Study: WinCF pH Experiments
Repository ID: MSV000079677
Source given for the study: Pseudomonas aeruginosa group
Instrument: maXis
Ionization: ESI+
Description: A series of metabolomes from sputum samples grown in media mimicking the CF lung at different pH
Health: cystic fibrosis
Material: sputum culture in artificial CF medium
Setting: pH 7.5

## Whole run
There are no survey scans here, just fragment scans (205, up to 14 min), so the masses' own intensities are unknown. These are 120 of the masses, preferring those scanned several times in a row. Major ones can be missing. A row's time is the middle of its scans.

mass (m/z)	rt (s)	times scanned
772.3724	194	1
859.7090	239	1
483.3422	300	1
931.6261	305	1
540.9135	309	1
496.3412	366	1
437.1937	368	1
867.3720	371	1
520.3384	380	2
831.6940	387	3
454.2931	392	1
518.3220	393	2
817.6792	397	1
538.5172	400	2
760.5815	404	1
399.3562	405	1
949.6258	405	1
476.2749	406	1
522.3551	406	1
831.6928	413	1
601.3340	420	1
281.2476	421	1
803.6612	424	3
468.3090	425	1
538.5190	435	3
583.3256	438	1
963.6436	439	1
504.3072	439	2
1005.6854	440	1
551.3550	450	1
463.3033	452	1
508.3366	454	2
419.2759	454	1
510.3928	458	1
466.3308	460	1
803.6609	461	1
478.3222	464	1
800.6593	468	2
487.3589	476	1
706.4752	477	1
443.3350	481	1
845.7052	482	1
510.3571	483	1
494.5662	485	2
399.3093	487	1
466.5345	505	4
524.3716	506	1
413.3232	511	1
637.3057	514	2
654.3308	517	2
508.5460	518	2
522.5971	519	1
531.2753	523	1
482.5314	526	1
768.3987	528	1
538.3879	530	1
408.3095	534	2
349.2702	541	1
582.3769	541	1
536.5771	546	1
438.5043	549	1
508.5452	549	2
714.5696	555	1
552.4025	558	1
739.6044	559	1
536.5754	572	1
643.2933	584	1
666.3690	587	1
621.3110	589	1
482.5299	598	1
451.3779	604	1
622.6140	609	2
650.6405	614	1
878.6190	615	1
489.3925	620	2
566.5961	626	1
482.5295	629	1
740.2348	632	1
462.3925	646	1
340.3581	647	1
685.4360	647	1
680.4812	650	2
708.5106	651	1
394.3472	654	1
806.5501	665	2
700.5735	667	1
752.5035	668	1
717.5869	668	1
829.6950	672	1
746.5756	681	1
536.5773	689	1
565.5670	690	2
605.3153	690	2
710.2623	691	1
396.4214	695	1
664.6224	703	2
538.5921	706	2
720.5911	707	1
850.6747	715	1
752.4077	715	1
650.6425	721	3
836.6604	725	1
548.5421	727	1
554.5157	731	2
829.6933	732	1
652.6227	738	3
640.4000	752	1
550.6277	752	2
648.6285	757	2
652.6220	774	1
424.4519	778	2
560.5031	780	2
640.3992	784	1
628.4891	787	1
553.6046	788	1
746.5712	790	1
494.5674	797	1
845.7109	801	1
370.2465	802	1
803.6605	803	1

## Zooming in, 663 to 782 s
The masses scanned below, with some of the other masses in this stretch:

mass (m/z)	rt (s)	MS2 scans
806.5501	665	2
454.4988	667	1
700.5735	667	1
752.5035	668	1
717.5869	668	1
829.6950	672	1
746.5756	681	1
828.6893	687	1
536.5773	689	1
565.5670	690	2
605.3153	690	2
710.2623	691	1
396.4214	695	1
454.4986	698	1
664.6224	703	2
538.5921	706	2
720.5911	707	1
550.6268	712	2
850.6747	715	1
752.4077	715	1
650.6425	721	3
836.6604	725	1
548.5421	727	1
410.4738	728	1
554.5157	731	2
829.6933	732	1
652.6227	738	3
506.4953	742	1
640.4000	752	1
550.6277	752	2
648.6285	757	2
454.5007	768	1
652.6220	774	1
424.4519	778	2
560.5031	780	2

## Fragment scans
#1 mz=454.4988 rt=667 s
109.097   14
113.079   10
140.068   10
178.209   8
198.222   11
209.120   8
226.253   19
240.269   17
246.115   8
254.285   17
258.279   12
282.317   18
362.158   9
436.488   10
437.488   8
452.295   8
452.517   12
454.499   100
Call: Ion formula probably C30H64NO+.

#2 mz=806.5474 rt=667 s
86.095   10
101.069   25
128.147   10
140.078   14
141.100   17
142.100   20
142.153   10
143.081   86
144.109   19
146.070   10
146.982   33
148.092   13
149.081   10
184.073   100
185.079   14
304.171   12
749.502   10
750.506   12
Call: By mass alone: 146.070 C8H8N3+, 143.081 C6H11N2O2+. No formula scored well. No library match.

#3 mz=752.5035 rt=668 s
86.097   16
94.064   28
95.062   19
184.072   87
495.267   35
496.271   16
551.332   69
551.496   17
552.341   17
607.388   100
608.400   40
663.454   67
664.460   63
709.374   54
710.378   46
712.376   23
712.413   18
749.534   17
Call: By mass alone: 86.097 C5H12N+. No formula scored well. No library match.

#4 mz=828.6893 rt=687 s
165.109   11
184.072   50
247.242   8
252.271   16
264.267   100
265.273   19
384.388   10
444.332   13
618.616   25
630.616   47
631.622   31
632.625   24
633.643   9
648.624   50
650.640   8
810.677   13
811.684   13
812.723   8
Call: Neutral losses: H2O to 810.677, C6H12O6 to 648.624. No formula scored well. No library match.

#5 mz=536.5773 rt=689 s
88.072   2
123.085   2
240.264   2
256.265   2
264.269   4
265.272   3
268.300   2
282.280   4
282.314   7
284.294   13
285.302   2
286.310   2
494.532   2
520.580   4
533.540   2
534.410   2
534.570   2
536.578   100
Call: Ion formula probably C36H74NO+.

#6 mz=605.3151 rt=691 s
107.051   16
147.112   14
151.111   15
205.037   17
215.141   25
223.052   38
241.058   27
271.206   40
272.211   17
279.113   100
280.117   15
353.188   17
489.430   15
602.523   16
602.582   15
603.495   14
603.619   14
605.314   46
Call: [M+H]+ of C33H50O6P2; best candidate, uncertain: Bis (2,4-di-tert-butylphenyl) pentaerythritol diphosphite, CC(C)(C)c1ccc(OP2OCC3(CO2)COP(Oc2ccc(C(C)(C)C)cc2C(C)(C)C)OC3)c(C(C)(C)C)c1.

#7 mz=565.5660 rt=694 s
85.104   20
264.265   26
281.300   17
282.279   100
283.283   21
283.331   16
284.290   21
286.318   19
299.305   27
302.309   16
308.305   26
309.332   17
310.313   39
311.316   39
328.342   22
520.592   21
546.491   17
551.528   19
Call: Ion formula probably C36H73N2O2+.

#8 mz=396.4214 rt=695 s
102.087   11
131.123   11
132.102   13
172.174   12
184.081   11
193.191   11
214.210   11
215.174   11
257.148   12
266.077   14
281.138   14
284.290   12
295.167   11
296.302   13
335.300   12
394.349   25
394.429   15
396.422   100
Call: Ion formula probably C26H54NO+. This scan alone may not settle the call. Much of the strong signal is not assigned to this ion.

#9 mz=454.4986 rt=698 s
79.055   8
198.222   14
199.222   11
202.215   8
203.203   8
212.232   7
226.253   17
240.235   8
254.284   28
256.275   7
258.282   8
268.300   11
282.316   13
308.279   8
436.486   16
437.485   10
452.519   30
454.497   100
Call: Ion formula probably C30H64NO+.

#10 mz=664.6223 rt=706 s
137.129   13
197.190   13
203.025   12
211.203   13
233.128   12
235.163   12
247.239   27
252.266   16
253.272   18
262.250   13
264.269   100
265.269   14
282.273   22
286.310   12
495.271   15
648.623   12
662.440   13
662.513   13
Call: Likely the lipid Cer 42:2;O3 (C42H81NO4, [M+H]+). Much of the strong signal is not assigned to this ion.

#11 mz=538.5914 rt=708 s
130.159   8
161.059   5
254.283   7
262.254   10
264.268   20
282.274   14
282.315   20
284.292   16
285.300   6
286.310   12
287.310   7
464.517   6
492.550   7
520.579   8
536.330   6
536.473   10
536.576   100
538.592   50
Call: Ion formula probably C36H76NO+.

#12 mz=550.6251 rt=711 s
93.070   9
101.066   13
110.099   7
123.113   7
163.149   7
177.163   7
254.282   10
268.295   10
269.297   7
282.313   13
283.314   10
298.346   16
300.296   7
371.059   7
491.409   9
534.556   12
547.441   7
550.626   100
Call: Ion formula probably C38H80N+. This scan alone may not settle the call.

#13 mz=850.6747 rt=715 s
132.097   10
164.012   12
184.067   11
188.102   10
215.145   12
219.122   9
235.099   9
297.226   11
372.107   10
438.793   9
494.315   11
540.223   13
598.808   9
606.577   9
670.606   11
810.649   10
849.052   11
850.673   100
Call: Ion formula C48H93NNaO9+; adduct and structure open. This ion alone may not settle the call.

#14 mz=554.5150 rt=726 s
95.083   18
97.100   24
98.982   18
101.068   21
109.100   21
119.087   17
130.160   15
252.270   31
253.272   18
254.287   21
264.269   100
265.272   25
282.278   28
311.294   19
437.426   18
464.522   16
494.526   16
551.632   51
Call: Ion formula probably C34H68NO4+.

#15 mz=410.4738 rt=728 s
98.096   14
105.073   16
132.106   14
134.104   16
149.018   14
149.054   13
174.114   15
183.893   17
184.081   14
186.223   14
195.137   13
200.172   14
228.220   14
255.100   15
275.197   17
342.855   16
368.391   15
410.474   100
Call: Ion formula probably C28H60N+. This scan alone may not settle the call. Much of the strong signal is not assigned to this ion.

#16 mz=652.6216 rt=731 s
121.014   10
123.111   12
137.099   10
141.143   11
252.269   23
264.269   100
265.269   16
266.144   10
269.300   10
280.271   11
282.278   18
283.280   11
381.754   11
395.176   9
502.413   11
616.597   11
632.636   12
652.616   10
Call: Likely the lipid Cer 41:1;O3 (C41H81NO4, [M+H]+). Estimated probability 0.75.
Peaks:
  652.616 precursor
  282.278 C18H36NO+
  264.269 C18H34N+
  252.269 C17H34N+

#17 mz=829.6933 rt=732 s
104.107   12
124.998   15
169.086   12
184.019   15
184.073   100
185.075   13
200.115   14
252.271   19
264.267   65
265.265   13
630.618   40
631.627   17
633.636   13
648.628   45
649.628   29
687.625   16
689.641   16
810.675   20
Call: Neutral losses: C6H12O6 to 649.628. By mass alone: 104.107 C5H14NO+. No formula scored well. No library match.

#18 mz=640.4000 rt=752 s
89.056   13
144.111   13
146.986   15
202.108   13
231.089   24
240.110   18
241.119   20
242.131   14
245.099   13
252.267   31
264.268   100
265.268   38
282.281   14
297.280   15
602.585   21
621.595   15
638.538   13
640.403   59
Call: Ion formula probably C42H50N5O+.

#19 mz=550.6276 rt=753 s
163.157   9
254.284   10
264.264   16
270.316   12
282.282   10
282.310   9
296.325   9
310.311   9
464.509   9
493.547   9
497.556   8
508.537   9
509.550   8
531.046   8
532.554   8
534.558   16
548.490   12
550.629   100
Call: Ion formula probably C38H80N+.

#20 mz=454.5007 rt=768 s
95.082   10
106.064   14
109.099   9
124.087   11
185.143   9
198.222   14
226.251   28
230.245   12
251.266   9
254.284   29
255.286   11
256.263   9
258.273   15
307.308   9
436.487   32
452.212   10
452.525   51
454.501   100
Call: Ion formula probably C30H64NO+. This scan alone may not settle the call.

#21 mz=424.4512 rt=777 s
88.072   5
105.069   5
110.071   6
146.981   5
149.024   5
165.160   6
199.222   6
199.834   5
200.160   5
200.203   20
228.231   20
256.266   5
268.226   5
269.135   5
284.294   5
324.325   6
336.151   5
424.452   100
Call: Ion formula probably C28H58NO+.

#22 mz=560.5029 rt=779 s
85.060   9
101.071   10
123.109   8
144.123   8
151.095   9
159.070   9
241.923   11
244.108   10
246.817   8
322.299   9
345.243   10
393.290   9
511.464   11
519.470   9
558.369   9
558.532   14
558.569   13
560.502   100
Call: Ion formula C34H67NNaO3+; adduct and structure open. This ion alone may not settle the call.

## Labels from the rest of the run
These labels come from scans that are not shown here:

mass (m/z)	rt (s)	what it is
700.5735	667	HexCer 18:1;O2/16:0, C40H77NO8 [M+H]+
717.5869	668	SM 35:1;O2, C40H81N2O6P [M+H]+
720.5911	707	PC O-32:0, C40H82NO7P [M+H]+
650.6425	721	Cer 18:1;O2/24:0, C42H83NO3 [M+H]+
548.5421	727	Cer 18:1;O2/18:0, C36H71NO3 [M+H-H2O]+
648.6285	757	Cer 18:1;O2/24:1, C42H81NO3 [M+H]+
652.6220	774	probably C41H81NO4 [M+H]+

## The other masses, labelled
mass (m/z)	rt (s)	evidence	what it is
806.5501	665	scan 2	unknown
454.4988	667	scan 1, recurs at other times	tentatively C30H64NO+ (perhaps background, or a peak's tail)
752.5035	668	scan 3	unknown
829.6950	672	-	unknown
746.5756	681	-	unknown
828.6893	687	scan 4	unknown
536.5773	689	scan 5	tentatively C36H74NO+
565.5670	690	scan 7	tentatively C36H73N2O2+
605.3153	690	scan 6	tentatively Bis (2,4-di-tert-butylphenyl) pentaerythritol diphosphite, C33H50O6P2 [M+H]+, usually a lab contaminant
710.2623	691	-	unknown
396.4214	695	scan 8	tentatively C26H54NO+ (the spectrum may be mixed)
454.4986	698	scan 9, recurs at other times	tentatively C30H64NO+ (perhaps background, or a peak's tail)
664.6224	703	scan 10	likely Cer 42:2;O3, C42H81NO4 [M+H]+ (the spectrum may be mixed)
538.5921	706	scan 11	tentatively C36H76NO+
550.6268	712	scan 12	tentatively C38H80N+
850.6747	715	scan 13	probably C48H93NNaO9+
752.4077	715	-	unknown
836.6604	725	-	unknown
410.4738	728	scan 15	tentatively C28H60N+ (the spectrum may be mixed)
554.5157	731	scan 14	tentatively C34H68NO4+
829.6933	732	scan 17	unknown
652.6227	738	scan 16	likely Cer 41:1;O3, C41H81NO4 [M+H]+
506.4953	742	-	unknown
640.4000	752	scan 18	tentatively C42H50N5O+
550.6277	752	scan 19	tentatively C38H80N+
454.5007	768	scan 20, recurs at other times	tentatively C30H64NO+ (perhaps background, or a peak's tail)
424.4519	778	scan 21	tentatively C28H58NO+
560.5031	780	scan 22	probably C34H67NNaO3+